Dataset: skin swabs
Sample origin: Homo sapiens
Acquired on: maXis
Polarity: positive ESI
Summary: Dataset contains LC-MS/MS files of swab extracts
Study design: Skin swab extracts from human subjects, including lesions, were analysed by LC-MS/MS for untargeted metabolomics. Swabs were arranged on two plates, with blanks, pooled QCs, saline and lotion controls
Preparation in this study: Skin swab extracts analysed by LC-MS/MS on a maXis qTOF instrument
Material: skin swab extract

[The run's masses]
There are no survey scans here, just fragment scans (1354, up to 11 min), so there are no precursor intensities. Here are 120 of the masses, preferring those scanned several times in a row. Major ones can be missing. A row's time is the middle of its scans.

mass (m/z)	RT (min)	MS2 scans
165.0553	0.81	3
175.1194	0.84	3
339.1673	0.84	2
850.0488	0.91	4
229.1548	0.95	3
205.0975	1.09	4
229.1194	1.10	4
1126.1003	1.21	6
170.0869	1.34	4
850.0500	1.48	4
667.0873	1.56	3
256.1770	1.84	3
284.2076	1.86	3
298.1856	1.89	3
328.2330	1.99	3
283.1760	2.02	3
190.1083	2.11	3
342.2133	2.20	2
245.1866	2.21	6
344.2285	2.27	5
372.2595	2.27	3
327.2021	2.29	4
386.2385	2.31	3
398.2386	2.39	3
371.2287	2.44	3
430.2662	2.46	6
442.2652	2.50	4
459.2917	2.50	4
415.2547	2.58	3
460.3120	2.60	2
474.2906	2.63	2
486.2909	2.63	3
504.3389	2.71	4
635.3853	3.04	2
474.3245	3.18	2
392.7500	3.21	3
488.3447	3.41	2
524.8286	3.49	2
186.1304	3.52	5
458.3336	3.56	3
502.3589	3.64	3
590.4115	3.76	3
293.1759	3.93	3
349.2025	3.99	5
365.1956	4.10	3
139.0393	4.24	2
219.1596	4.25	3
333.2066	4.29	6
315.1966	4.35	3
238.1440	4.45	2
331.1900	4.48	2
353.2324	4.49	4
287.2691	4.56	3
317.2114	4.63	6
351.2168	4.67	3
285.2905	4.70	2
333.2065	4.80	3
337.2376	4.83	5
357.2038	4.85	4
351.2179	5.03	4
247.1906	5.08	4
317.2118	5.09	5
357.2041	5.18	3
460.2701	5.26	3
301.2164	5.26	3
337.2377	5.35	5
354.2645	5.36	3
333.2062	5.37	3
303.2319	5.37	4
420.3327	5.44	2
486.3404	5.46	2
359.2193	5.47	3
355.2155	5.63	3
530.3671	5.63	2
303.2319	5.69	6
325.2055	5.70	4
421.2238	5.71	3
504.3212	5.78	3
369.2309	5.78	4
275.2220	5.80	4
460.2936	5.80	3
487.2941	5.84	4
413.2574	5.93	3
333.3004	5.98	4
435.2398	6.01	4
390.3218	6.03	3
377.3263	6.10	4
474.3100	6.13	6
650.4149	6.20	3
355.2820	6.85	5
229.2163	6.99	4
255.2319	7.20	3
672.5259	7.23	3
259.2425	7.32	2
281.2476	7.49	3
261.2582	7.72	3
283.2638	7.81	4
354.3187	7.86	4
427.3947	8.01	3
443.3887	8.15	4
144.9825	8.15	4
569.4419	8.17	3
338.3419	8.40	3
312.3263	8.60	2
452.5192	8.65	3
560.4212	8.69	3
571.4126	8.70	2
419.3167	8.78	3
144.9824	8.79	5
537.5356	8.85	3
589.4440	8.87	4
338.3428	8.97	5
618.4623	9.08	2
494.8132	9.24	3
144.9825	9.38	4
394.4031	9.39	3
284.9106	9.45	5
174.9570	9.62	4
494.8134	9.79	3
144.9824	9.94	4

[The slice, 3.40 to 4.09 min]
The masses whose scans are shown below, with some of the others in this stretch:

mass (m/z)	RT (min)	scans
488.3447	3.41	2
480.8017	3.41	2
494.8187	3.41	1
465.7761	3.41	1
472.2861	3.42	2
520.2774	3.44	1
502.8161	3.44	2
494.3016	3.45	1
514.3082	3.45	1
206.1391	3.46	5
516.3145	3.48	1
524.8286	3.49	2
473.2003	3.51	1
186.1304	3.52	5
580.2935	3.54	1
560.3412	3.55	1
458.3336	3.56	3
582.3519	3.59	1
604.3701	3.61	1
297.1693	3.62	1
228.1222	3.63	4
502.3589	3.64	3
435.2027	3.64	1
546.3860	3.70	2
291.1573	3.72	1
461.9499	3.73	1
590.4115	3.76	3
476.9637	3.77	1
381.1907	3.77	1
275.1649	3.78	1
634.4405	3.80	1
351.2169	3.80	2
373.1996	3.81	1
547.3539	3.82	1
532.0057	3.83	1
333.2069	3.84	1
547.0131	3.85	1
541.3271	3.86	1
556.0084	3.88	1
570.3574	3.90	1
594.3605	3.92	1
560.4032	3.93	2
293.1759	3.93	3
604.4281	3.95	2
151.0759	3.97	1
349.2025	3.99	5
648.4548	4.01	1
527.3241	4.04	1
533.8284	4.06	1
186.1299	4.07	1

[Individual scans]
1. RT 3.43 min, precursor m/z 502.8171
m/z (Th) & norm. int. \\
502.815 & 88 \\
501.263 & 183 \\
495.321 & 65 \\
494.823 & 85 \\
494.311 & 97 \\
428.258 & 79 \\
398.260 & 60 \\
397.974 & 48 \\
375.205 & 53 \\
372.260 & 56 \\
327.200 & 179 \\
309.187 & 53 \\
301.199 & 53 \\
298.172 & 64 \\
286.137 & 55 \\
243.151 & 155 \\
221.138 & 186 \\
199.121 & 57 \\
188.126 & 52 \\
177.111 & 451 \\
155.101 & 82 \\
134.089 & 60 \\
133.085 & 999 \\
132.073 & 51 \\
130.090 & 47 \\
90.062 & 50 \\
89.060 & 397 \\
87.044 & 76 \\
Low-mass fragments fit 89.060 C4H9O2+, 87.044 C4H7O2+. Often a marker: 89.060 (polyethylene glycol unit); isomers are possible.

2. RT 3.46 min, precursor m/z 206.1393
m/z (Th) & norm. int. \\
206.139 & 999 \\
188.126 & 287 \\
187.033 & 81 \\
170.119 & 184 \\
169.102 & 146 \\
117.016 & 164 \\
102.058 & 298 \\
Composition C9H20NO4+; not identified further. This scan alone may not settle the call.

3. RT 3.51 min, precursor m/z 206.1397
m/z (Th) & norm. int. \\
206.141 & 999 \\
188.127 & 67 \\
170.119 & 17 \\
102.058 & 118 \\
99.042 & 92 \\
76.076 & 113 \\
Composition C9H20NO4+; not identified further.

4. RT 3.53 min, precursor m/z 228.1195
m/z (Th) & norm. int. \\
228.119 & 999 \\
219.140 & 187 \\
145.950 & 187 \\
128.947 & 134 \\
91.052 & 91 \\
Composition C9H19NNaO4+; not identified further. Another ion of the same compound would help confirm this.

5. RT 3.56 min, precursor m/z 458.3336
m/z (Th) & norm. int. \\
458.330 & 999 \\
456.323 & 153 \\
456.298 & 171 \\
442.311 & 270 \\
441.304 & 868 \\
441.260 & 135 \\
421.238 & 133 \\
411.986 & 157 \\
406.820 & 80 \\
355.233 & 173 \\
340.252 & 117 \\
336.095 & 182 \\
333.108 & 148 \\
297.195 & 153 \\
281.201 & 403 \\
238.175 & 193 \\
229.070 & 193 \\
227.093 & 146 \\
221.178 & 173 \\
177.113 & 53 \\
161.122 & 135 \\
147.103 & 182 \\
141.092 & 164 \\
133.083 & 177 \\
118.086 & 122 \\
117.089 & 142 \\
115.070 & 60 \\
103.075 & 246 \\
Losses from the precursor: NH3 to 441.304. Low-mass fragments fit 141.092 C8H13O2+, 118.086 C5H12NO2+.

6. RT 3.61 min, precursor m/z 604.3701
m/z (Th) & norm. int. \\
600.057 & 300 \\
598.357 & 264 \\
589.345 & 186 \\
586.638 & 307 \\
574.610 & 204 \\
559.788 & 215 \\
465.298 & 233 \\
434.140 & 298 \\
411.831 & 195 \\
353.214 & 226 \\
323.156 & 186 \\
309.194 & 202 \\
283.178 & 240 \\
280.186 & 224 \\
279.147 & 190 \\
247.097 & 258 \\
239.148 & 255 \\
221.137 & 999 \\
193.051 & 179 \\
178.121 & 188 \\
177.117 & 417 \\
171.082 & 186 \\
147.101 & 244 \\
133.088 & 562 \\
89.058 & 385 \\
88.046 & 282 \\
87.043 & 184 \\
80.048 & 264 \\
Low-mass fragments fit 89.058 C4H9O2+, 87.043 C4H7O2+. Often a marker: 89.058 (polyethylene glycol unit); isomers are possible.

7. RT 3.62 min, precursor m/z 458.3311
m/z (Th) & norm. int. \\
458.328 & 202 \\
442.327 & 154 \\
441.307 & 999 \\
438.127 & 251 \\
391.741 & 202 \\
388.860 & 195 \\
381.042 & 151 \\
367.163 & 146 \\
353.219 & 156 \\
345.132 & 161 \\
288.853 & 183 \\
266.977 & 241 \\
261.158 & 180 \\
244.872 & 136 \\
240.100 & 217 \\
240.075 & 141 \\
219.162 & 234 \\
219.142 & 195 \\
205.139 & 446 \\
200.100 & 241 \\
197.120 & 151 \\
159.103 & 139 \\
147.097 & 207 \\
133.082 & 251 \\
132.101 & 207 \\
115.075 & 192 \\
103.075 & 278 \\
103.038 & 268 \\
Losses from the precursor: NH3 to 441.307. Low-mass fragments fit 103.038 C4H7O3+.

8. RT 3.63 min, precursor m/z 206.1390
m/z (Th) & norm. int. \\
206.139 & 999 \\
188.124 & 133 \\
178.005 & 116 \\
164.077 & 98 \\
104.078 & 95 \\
Ion formula probably C9H20NO4+.

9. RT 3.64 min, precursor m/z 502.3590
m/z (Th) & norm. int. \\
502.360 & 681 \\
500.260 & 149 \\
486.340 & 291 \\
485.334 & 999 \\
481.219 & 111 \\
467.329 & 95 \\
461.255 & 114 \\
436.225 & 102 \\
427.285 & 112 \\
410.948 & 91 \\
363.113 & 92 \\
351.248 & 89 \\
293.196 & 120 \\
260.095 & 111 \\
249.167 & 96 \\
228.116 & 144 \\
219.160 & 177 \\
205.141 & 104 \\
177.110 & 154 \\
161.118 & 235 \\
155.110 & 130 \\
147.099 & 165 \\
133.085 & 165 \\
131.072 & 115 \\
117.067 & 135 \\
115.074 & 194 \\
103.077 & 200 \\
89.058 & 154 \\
Losses from the precursor: NH3 to 485.334. Low-mass fragments fit 103.077 C5H11O2+, 89.058 C4H9O2+. Often a marker: 89.058 (polyethylene glycol unit); isomers are possible.

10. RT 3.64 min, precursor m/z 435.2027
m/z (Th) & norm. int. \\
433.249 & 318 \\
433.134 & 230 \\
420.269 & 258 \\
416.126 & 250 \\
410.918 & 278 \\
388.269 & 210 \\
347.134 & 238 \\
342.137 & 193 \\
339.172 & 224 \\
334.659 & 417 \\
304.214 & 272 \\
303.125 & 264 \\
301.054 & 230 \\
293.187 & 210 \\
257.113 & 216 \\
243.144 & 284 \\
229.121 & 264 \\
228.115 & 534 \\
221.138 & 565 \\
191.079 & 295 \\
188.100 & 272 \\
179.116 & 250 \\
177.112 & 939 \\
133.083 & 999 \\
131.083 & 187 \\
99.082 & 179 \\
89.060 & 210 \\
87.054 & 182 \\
Low-mass fragments fit 89.060 C4H9O2+, 87.054 C3H7N2O+. Often a marker: 89.060 (polyethylene glycol unit); isomers are possible.

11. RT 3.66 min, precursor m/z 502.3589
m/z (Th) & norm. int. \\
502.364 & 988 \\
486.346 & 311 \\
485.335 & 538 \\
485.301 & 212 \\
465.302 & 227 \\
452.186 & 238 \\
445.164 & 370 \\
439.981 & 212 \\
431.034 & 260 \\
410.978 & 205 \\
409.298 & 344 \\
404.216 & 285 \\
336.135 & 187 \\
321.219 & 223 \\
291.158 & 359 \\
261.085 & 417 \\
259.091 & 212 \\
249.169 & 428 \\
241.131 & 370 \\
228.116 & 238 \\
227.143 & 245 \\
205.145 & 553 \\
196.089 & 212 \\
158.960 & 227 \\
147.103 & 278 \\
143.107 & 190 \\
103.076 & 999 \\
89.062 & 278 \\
Losses from the precursor: NH3 to 485.335. Candidate ion formulas, none certain: C29H48N3O4+ 0.14.

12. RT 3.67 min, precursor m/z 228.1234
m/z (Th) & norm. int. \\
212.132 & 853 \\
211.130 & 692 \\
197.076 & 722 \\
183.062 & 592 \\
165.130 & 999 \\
Ion formula probably C9H19NNaO4+. Another ion of the same compound would help confirm this.

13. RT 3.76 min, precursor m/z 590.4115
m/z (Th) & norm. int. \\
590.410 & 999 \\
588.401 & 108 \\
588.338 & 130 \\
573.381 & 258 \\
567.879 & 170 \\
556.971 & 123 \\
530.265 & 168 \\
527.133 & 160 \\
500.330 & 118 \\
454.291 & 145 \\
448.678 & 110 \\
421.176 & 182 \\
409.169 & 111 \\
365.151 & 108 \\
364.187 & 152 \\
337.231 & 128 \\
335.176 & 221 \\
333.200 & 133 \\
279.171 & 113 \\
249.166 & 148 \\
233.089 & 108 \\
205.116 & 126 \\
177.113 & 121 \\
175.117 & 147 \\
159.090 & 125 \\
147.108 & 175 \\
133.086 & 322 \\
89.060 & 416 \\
Losses from the precursor: NH3 to 573.381. Low-mass fragments fit 89.060 C4H9O2+. Often a marker: 89.060 (polyethylene glycol unit); isomers are possible.

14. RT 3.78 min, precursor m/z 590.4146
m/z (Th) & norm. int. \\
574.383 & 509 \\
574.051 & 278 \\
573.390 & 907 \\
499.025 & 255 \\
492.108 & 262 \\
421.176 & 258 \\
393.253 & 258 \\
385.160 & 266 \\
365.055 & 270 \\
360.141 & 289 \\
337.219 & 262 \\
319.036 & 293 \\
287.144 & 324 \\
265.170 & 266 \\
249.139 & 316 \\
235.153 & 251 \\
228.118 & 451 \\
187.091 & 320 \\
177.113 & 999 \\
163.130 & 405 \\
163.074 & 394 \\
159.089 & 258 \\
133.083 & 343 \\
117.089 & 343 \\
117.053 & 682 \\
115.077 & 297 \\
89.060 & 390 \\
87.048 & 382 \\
Losses from the precursor: NH3 to 573.390. Low-mass fragments fit 117.053 C5H9O3+, 89.060 C4H9O2+. Often a marker: 89.060 (polyethylene glycol unit); isomers are possible.

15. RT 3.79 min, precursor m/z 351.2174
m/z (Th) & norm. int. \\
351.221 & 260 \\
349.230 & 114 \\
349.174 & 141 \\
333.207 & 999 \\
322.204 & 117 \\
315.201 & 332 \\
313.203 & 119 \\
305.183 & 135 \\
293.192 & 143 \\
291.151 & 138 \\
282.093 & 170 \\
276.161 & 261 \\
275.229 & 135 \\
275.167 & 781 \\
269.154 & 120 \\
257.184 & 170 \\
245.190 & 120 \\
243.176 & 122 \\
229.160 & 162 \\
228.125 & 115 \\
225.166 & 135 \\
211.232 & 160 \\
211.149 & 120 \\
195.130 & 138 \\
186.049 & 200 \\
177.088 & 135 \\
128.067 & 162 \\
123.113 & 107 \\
Ion formula probably C20H31O5+. Much of the strong signal is not assigned to this ion.

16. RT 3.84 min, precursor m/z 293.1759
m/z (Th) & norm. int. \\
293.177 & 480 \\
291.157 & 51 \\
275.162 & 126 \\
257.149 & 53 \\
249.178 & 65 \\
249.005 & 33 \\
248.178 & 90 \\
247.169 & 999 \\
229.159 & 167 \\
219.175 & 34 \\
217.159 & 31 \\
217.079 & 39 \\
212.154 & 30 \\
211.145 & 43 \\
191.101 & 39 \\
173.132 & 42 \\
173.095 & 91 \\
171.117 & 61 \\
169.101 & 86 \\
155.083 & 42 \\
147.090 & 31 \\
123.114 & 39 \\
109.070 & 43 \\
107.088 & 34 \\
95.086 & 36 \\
Composition C17H25O4+; not identified further. (p = 0.94).
Annotated peaks:
m/z 293.177 C17H25O4+ (precursor)
m/z 275.162 C17H23O3+ (loss of H2O)
m/z 247.169 C16H23O2+ (loss of CH2O2)
m/z 229.159 C16H21O+ (loss of CH2O2 + H2O)
m/z 173.132 C13H17+
m/z 173.095 C12H13O+
m/z 171.117 C13H15+

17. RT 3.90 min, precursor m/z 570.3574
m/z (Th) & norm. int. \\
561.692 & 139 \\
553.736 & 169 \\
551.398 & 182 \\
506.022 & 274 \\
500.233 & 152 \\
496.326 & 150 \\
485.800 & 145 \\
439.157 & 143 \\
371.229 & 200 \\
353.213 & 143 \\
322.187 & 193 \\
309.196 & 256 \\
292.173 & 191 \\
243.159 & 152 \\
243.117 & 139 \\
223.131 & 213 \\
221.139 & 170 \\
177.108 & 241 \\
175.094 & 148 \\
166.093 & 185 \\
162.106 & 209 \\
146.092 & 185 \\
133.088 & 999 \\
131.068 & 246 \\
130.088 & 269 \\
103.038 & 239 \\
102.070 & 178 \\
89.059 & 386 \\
Low-mass fragments fit 103.038 C4H7O3+, 89.059 C4H9O2+. Often a marker: 89.059 (polyethylene glycol unit); isomers are possible.

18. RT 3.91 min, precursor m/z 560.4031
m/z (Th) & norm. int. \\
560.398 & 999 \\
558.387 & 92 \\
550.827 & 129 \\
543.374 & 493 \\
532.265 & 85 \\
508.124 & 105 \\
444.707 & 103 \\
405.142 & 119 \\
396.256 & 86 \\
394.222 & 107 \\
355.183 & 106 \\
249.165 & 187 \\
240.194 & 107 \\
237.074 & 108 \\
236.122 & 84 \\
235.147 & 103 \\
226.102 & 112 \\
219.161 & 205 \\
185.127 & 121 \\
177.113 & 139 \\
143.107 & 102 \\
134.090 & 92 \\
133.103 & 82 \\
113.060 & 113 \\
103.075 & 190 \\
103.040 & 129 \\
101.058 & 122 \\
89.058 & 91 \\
Losses from the precursor: NH3 to 543.374. Candidate ion formulas, none certain: C32H54N3O5+ 0.65. Under C32H54N3O5+: assigned product ions: 543.374 C32H51N2O5+, 249.165 C19H21+, 240.194 C14H26NO2+, 237.074 C12H13O5+, 236.122 C8H18N3O5+, 235.147 C18H19+, 219.161 C11H23O4+, 185.127 C9H17N2O2+, 143.107 C8H15O2+, 113.060 C6H9O2+, 103.075 C5H11O2+, 103.040 C4H7O3+.

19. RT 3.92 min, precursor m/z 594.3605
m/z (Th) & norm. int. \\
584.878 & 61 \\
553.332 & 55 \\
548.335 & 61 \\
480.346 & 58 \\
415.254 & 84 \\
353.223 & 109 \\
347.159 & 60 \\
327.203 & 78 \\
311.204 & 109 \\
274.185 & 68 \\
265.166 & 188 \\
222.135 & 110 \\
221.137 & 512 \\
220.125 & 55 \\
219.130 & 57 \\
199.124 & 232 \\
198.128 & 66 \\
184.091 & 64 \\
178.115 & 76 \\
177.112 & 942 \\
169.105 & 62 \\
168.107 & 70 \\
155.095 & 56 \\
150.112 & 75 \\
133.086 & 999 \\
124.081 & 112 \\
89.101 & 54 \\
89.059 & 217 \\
Low-mass fragments fit 150.112 C6H16NO3+, 89.059 C4H9O2+. Often a marker: 89.059 (polyethylene glycol unit); isomers are possible.

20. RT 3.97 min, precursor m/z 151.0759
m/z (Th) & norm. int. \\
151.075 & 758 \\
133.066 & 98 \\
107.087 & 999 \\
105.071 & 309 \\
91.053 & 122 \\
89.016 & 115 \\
C9H11O2+; most likely C9H10O2 as [M+H]+. No structure assigned. (p = 0.99).
Possible structures for C9H10O2 [M+H]+ (probability):
3,4-Dimethylbenzoic acid, Cc1ccc(C(=O)O)cc1C, p=0.10
3,5-dimethylbenzoic acid, Cc1cc(C)cc(C(=O)O)c1, p=0.04
not listed, p=0.86
Annotated peaks:
m/z 151.075 C9H11O2+ (precursor)
m/z 133.066 C9H9O+ (loss of H2O)
m/z 107.087 C8H11+ (loss of CO2)
m/z 105.071 C8H9+ (loss of CH2O2)
m/z 91.053 C7H7+ (loss of C2H4O2)

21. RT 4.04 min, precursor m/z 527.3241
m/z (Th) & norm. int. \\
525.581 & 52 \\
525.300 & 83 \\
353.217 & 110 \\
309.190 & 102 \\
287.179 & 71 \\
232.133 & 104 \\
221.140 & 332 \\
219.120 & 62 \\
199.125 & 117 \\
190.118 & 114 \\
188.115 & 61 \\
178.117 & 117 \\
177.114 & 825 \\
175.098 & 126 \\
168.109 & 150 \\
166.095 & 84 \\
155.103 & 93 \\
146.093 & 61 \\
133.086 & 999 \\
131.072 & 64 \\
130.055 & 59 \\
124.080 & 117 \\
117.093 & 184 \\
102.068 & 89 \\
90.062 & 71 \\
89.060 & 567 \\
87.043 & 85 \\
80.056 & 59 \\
Low-mass fragments fit 89.060 C4H9O2+, 87.043 C4H7O2+. Often a marker: 89.060 (polyethylene glycol unit); isomers are possible.

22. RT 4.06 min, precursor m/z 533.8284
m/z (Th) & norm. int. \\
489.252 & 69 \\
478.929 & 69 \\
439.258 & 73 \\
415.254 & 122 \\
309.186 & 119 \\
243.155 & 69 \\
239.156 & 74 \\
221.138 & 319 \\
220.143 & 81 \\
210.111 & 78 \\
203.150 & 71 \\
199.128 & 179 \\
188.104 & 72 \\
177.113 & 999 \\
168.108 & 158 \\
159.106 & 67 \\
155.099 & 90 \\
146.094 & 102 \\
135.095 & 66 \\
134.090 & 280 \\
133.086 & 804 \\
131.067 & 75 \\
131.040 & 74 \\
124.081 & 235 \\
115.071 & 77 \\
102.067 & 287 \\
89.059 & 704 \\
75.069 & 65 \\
Low-mass fragments fit 89.059 C4H9O2+. Often a marker: 89.059 (polyethylene glycol unit); isomers are possible.

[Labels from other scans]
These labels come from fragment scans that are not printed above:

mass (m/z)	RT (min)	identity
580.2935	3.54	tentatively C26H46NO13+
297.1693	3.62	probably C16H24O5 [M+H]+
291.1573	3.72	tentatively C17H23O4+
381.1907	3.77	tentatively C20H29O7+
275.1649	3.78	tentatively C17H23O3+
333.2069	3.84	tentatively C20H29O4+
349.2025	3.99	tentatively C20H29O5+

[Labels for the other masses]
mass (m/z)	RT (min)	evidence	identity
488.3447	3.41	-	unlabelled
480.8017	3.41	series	likely a PEG-type polymer or detergent, one of a series 44.026 Da apart in neutral mass
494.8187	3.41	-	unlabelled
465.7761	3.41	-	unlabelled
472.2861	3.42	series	likely a PEG-type polymer or detergent, one of a series 44.026 Da apart in neutral mass
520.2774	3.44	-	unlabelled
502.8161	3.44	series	likely a PEG-type polymer or detergent, one of a series 44.026 Da apart in neutral mass
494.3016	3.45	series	likely a PEG-type polymer or detergent, one of a series 44.026 Da apart in neutral mass
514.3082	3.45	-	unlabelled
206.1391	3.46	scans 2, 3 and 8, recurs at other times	probably C9H20NO4+ (perhaps background, or a peak's tail)
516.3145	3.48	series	likely a PEG-type polymer or detergent, one of a series 44.026 Da apart in neutral mass
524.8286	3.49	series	likely a PEG-type polymer or detergent, one of a series 44.026 Da apart in neutral mass
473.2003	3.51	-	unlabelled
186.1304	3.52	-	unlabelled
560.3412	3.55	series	likely a PEG-type polymer or detergent, one of a series 44.026 Da apart in neutral mass
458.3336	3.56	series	likely a PEG-type polymer or detergent, one of a series 44.026 Da apart in neutral mass
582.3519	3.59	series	likely a PEG-type polymer or detergent, one of a series 44.026 Da apart in neutral mass
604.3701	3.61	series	likely a PEG-type polymer or detergent, one of a series 44.026 Da apart in neutral mass
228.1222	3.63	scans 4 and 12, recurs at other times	probably C9H19NNaO4+ (perhaps background, or a peak's tail)
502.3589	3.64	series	likely a PEG-type polymer or detergent, one of a series 44.026 Da apart in neutral mass
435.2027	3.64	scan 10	unlabelled
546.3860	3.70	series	likely a PEG-type polymer or detergent, one of a series 44.026 Da apart in neutral mass
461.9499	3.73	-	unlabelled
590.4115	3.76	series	likely a PEG-type polymer or detergent, one of a series 44.026 Da apart in neutral mass
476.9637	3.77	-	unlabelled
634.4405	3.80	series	likely a PEG-type polymer or detergent, one of a series 44.026 Da apart in neutral mass
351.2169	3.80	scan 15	tentatively C20H31O5+ (the spectrum may be mixed)
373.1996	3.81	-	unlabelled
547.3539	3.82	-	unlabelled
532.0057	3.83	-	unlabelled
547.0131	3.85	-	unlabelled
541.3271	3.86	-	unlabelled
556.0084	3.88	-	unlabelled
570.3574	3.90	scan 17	unlabelled
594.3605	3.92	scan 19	unlabelled
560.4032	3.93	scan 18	unlabelled
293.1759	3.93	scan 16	C17H25O4+
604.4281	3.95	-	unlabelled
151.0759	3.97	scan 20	probably C9H10O2 [M+H]+
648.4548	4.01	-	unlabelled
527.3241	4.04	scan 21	unlabelled
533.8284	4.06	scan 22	unlabelled
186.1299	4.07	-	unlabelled